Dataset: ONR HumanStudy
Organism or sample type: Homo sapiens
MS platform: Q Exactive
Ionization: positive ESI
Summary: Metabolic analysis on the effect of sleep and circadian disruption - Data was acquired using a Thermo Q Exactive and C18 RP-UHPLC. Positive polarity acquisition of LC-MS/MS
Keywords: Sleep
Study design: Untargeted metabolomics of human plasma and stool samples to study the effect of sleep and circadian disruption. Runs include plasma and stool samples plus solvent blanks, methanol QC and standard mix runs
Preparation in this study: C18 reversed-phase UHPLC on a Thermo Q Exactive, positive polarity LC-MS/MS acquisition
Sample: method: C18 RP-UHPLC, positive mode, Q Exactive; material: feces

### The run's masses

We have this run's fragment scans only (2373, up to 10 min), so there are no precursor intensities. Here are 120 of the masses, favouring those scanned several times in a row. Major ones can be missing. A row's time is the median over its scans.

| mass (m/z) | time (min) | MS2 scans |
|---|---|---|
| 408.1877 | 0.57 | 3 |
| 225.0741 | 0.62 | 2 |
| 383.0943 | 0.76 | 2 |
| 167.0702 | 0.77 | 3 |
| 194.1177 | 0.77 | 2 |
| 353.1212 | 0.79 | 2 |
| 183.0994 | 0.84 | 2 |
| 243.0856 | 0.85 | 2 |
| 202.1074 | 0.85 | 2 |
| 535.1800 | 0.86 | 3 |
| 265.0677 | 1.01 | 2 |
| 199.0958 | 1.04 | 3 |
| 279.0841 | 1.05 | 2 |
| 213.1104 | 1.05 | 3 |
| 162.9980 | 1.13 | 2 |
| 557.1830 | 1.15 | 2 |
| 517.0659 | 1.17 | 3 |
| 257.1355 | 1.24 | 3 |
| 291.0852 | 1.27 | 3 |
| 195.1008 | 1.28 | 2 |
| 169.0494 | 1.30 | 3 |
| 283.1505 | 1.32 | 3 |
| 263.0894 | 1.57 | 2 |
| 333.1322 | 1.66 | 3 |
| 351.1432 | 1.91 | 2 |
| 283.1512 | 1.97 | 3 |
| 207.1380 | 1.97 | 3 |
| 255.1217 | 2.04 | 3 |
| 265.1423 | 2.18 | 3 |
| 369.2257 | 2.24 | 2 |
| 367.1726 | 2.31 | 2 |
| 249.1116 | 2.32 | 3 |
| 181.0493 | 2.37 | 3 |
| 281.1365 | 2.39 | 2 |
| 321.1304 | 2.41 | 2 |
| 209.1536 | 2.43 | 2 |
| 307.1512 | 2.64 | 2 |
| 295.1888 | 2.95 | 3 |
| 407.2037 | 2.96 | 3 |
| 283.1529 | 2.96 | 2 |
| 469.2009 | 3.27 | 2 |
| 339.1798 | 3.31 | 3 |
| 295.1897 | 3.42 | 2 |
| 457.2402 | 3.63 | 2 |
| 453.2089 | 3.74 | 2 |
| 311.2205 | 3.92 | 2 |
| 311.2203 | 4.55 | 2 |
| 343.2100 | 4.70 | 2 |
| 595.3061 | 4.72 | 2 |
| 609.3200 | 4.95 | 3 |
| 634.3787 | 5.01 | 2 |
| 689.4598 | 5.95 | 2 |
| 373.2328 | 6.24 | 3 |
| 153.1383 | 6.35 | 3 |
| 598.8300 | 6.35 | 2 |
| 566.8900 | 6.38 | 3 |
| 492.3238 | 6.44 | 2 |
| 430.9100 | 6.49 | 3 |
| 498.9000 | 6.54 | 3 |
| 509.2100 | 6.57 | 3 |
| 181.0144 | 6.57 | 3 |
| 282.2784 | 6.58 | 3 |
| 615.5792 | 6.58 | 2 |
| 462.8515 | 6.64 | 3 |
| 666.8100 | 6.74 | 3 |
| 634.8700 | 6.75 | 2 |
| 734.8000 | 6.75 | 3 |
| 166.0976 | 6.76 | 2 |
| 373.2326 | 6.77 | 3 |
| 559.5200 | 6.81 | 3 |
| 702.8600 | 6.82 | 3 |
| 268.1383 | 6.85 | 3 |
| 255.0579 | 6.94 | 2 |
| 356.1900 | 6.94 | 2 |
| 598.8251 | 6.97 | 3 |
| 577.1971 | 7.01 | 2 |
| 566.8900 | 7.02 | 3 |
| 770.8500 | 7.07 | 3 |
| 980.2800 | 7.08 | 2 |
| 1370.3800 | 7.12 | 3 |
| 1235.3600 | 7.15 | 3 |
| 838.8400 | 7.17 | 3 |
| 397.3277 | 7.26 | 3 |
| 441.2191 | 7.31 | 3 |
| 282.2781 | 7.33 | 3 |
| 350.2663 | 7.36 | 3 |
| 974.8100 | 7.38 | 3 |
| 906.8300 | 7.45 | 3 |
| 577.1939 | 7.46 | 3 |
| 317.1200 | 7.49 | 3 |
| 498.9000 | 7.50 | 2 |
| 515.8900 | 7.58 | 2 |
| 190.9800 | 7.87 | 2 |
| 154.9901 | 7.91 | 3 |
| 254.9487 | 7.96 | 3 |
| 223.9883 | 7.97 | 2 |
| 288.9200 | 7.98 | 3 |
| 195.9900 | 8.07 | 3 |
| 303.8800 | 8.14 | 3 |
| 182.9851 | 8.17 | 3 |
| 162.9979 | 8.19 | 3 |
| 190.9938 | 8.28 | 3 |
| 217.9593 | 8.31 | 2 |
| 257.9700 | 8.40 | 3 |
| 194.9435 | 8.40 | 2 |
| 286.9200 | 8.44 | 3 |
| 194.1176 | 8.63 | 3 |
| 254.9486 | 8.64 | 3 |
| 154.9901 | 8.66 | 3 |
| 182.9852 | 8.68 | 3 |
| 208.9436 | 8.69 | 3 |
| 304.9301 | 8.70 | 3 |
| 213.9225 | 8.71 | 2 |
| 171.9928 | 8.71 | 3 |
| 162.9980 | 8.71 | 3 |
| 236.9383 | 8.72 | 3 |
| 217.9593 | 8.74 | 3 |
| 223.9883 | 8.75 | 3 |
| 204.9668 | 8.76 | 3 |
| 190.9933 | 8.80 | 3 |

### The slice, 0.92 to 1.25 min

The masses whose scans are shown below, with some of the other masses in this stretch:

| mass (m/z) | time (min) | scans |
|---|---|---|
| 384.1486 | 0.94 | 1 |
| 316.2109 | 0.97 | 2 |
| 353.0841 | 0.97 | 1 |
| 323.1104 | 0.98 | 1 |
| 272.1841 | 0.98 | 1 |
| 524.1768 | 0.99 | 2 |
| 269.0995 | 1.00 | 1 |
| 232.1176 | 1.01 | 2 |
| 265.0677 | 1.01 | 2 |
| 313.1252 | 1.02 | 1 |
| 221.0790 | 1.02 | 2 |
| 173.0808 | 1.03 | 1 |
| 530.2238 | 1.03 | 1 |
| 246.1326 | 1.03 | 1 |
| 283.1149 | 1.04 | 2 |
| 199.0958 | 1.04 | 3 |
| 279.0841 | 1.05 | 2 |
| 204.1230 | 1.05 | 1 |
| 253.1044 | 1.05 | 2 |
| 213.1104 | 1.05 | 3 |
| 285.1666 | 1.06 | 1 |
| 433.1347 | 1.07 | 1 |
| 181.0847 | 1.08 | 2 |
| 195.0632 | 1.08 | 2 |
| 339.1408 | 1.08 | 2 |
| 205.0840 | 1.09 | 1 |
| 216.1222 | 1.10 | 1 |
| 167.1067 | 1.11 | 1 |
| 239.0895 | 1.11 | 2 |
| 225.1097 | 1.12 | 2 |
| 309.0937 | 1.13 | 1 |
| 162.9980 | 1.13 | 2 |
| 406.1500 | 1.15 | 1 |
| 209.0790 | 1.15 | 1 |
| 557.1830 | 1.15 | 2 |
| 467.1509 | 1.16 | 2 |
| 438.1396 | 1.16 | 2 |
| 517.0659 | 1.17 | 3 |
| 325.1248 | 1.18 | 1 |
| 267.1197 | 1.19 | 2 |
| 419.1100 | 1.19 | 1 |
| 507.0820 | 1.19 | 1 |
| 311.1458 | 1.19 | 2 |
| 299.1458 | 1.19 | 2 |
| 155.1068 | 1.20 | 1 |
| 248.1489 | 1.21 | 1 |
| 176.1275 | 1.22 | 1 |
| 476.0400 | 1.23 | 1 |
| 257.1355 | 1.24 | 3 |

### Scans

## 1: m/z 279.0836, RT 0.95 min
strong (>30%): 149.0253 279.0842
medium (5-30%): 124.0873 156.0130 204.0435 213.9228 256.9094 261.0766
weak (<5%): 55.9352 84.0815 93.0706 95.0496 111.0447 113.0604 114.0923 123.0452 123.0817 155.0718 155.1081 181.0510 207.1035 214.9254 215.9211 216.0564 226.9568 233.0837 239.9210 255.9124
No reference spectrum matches. No confident formula. Small ions: 93.0706 C7H9+, 84.0815 C5H10N+.

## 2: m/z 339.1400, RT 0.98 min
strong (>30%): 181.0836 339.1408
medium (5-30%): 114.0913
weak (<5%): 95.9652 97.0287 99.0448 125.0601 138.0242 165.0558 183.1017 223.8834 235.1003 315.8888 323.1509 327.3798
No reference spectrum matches. Candidate ion formulas, none certain: C13H27N2O4S2+ 0.11.

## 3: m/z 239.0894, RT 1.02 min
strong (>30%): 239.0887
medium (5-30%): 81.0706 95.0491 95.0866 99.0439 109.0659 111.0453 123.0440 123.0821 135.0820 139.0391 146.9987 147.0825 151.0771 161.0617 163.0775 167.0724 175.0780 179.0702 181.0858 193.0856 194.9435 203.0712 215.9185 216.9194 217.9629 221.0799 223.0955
Ion formula probably C10H16NaO5+. Another ion of the same compound would help confirm this.

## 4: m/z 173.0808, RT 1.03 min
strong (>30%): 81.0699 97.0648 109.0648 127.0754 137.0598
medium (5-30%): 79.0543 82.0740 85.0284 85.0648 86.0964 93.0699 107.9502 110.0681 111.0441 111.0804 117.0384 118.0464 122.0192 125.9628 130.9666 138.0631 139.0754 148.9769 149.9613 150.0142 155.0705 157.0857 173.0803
Ion formula C8H13O4+; adduct and structure open.
Peak formulas, by exact mass: 79.0543: C6H7+; 81.0699: C6H9+; 85.0284: C4H5O2+; 85.0648: C5H9O+; 93.0699: C7H9+; 97.0648: C6H9O+; 109.0648: C7H9O+; 111.0441: C6H7O2+; 111.0804: C7H11O+; 127.0754: C7H11O2+; 137.0598: C8H9O2+; 155.0705: C8H11O3+; 173.0803: C8H13O4+ (precursor)

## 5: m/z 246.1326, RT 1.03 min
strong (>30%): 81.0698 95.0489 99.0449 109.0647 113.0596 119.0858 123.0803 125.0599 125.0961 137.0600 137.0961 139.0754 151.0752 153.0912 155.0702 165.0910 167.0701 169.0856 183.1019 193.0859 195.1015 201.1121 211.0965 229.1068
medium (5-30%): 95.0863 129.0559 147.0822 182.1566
Ion formula probably C11H20NO5+.
Peak formulas, by exact mass: 81.0698: C6H9+; 95.0489: C6H7O+; 95.0863: C7H11+; 99.0449: C5H7O2+; 109.0647: C7H9O+; 113.0596: C6H9O2+; 119.0858: C9H11+; 125.0599: C7H9O2+; 129.0559: C6H9O3+; 137.0600: C8H9O2+; 137.0961: C9H13O+; 139.0754: C8H11O2+; 151.0752: C9H11O2+; 155.0702: C8H11O3+; 165.0910: C10H13O2+; 167.0701: C9H11O3+; 169.0856: C9H13O3+; 183.1019: C10H15O3+; 193.0859: C11H13O3+; 201.1121: C10H17O4+; 211.0965: C11H15O4+; 229.1068: C11H17O5+

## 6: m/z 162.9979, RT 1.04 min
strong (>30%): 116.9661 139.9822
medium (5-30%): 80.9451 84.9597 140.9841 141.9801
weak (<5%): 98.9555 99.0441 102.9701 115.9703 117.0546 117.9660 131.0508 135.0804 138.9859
Reads as inorganic or metal-containing ion.

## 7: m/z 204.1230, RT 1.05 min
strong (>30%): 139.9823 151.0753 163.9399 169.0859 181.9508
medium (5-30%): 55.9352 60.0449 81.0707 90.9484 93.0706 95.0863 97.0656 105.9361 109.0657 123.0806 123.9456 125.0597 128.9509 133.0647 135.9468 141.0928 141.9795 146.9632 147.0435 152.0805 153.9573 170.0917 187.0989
Likely formula C9H14O4 ([M+NH4]+, ion C9H18NO4+). Much of the strong signal is not assigned to this ion.

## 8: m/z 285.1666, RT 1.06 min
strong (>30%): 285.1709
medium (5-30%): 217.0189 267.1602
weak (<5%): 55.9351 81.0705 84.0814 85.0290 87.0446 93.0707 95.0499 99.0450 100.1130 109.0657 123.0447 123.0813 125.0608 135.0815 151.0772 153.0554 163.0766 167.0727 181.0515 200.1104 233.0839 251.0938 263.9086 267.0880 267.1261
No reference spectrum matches. No confident formula. Small ions: 125.0608 C7H9O2+, 109.0657 C7H9O+, 100.1130 C6H14N+, 99.0450 C5H7O2+, 93.0707 C7H9+, 87.0446 C4H7O2+, 85.0290 C4H5O2+, 84.0814 C5H10N+, 81.0705 C6H9+.

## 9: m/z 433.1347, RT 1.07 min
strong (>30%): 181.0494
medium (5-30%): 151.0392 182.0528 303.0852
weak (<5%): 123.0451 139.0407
Ion formula C18H25O12+; adduct and structure open.
Peak formulas, by exact mass: 151.0392: C8H7O3+; 181.0494: C9H9O4+; 303.0852: C16H15O6+

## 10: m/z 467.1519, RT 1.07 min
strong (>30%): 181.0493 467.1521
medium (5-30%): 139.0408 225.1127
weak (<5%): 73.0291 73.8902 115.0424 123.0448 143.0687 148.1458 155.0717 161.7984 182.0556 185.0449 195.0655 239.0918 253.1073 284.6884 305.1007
Likely formula C20H28O11 ([M+Na]+, ion C20H28NaO11+). Another ion of the same compound would help confirm this.
Peak formulas, by exact mass: 181.0493: C9H9O4+; 195.0655: C10H11O4+; 225.1127: C12H17O4+; 253.1073: C13H17O5+; 467.1521: C20H28NaO11+ (precursor)

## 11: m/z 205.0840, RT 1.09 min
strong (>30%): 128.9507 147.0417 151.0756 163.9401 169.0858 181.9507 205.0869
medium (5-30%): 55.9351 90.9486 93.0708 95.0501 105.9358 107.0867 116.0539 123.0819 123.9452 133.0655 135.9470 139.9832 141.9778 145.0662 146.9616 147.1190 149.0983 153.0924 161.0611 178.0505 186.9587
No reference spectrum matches. No confident formula. Small ions: 107.0867 C8H11+, 95.0501 C6H7O+, 93.0708 C7H9+.

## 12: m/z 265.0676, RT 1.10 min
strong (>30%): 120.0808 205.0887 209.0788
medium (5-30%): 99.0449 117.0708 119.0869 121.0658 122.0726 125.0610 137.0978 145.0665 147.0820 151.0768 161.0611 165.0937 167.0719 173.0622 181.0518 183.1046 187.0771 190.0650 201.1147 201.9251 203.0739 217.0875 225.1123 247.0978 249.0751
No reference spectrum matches. Candidate ion formulas, none certain: C9H17N2O3S2+ 0.10. Small ions: 125.0610 C7H9O2+, 121.0658 C8H9O+, 99.0449 C5H7O2+.

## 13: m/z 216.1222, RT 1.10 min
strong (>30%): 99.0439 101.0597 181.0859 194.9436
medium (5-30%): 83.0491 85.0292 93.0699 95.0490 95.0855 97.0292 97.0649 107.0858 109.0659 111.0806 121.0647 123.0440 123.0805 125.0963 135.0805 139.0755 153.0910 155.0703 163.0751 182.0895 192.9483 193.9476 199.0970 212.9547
Likely formula C10H14O4 ([M+NH4]+, ion C10H18NO4+).
Peak formulas, by exact mass: 83.0491: C5H7O+; 85.0292: C4H5O2+; 93.0699: C7H9+; 95.0490: C6H7O+; 95.0855: C7H11+; 97.0292: C5H5O2+; 97.0649: C6H9O+; 99.0439: C5H7O2+; 101.0597: C5H9O2+; 107.0858: C8H11+; 109.0659: C7H9O+; 111.0806: C7H11O+; 121.0647: C8H9O+; 123.0440: C7H7O2+; 139.0755: C8H11O2+; 155.0703: C8H11O3+; 163.0751: C10H11O2+; 181.0859: C10H13O3+; 199.0970: C10H15O4+
Candidates for C10H14O4 [M+NH4]+, with the chance of each: 1-(2-methyl-5-oxooxolan-2-yl)pentane-1,4-dione, CC(=O)CCC(=O)C1(C)CCC(=O)O1 0.11; CC1C2OC3(C)CC(=O)C1CC3(O)O2 0.05; something else 0.84

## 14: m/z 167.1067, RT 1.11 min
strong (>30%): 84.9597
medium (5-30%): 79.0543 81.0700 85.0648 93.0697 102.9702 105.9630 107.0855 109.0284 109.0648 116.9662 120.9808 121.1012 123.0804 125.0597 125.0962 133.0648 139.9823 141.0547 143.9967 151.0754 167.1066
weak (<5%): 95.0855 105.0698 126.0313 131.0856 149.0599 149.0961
Likely formula C10H14O2 ([M+H]+, ion C10H15O2+). Much of the strong signal is not assigned to this ion.

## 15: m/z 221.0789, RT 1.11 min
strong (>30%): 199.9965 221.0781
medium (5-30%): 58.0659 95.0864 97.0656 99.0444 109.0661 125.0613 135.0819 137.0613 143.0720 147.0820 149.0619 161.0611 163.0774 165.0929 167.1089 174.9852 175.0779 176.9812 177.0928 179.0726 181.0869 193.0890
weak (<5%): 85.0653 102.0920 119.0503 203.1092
Elutes with scan 13, and the two masses fit one molecule, C10H14O4, as [M+NH4]+ there and [M+Na]+ here. So this ion is probably C10H14NaO4+.

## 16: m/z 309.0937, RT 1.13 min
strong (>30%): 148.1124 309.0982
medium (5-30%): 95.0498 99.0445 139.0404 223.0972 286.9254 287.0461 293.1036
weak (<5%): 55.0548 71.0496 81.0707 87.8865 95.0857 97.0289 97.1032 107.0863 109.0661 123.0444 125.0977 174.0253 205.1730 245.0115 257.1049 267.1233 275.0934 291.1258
Ion formula probably C15H17O7+. Another ion of the same compound would help confirm this.

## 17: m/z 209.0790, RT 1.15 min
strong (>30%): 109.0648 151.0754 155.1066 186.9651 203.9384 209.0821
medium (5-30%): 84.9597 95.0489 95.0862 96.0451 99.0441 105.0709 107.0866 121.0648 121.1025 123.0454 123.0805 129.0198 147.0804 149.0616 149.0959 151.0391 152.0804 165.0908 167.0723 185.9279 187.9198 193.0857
Ion formula probably C11H13O4+.
Peak formulas, by exact mass: 95.0489: C6H7O+; 95.0862: C7H11+; 99.0441: C5H7O2+; 105.0709: C8H9+; 107.0866: C8H11+; 109.0648: C7H9O+; 121.0648: C8H9O+; 123.0454: C7H7O2+; 147.0804: C10H11O+; 151.0391: C8H7O3+; 151.0754: C9H11O2+; 165.0908: C10H13O2+; 209.0821: C11H13O4+ (precursor)

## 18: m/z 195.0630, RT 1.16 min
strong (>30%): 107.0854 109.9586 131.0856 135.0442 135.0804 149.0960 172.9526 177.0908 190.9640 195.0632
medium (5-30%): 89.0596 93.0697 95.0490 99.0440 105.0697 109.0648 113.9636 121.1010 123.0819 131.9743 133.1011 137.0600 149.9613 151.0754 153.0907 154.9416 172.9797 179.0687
Ion formula probably C10H11O4+. This scan alone may not settle the call.

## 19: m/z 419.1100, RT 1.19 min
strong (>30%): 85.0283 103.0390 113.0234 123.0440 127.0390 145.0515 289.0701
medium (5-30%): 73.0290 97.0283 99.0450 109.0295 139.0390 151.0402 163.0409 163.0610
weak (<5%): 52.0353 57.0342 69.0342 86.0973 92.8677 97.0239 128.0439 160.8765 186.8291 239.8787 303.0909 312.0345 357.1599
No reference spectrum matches. Candidate ion formulas, none certain: C19H19N2O9+ 0.09. Small ions: 113.0234 C5H5O3+, 103.0390 C4H7O3+, 99.0450 C5H7O2+, 85.0283 C4H5O2+, 73.0290 C3H5O2+.

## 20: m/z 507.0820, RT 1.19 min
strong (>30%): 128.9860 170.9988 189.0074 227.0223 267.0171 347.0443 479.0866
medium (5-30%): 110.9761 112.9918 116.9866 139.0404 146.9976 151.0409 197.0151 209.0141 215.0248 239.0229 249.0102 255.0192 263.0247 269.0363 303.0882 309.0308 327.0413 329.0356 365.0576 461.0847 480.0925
Reads as metal adduct ion.

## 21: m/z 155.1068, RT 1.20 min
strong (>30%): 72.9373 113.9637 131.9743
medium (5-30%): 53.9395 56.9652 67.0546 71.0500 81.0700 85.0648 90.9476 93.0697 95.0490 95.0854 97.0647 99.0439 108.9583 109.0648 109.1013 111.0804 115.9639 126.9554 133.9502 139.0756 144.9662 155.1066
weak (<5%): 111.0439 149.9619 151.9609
Likely formula C9H14O2 ([M+H]+, ion C9H15O2+). Much of the strong signal is not assigned to this ion.

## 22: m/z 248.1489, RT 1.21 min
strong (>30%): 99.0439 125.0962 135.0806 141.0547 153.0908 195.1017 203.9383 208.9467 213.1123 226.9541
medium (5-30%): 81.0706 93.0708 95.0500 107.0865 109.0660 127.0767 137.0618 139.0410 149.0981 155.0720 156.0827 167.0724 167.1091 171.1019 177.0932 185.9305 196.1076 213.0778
Likely formula C11H18O5 ([M+NH4]+, ion C11H22NO5+).
Peak formulas, by exact mass: 81.0706: C6H9+; 93.0708: C7H9+; 95.0500: C6H7O+; 99.0439: C5H7O2+; 107.0865: C8H11+; 109.0660: C7H9O+; 127.0767: C7H11O2+; 171.1019: C9H15O3+; 195.1017: C11H15O3+; 213.1123: C11H17O4+

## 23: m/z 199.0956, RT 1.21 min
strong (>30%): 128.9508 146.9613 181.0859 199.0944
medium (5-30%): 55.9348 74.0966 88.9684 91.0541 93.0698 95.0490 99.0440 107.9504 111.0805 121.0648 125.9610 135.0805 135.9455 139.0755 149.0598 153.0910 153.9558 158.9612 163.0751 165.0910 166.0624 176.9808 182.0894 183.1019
Comes out with scan 13, and the two masses fit one molecule, C10H14O4, as [M+NH4]+ there and [M+H]+ here. So this ion is probably C10H15O4+.

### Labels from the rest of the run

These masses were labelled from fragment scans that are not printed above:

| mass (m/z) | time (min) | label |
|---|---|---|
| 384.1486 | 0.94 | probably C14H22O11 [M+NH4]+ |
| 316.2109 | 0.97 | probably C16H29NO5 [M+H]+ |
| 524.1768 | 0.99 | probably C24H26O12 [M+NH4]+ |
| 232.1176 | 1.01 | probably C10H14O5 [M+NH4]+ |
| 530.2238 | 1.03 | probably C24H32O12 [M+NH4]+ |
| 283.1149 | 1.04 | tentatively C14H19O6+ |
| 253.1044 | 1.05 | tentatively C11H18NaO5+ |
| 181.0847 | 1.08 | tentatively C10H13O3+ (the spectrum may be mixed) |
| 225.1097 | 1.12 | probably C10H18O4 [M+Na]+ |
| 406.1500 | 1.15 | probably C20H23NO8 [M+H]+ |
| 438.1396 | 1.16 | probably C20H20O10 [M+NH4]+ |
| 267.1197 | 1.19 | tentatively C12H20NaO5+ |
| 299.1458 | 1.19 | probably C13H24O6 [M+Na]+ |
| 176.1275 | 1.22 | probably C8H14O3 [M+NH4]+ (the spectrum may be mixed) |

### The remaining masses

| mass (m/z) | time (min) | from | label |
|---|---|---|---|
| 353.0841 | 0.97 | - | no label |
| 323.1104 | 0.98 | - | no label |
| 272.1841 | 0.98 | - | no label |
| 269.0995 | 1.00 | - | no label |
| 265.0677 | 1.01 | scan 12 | no label |
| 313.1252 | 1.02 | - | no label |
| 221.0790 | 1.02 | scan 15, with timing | probably [M+Na]+ of the molecule that gives 216.1222 (C10H14O4) |
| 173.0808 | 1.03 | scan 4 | C8H13O4+ |
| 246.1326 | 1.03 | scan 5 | tentatively C11H20NO5+ |
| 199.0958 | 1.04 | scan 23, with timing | probably [M+H]+ of the molecule that gives 216.1222 (C10H14O4) |
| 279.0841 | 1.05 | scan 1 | no label |
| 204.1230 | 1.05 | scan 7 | probably C9H14O4 [M+NH4]+ (the spectrum may be mixed) |
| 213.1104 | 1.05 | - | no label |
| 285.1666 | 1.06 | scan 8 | no label |
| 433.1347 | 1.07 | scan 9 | C18H25O12+ |
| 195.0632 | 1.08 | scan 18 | tentatively C10H11O4+ |
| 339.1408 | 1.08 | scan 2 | no label |
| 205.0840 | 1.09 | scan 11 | no label |
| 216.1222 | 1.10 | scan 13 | probably C10H14O4 [M+NH4]+ |
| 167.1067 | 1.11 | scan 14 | probably C10H14O2 [M+H]+ (the spectrum may be mixed) |
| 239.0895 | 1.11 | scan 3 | tentatively C10H16NaO5+ |
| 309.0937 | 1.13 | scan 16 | tentatively C15H17O7+ |
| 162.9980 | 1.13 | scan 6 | probably an inorganic or metal-containing ion |
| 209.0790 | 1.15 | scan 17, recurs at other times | tentatively C11H13O4+ (perhaps background, or a peak's tail) |
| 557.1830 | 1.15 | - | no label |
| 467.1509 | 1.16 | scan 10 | probably C20H28O11 [M+Na]+ |
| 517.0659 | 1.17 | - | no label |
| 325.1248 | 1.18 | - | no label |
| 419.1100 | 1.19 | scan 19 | no label |
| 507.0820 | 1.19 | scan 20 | probably a metal adduct ion |
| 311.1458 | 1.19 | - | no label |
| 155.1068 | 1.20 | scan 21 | probably C9H14O2 [M+H]+ (the spectrum may be mixed) |
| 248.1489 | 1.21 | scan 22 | probably C11H18O5 [M+NH4]+ |
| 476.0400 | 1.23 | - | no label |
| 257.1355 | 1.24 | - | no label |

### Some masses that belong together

- At 1.10 min, 3 masses probably come from one molecule, C10H14O4: 216.1222 [M+NH4]+, 199.0958 [M+H]+ and 221.0790 [M+Na]+.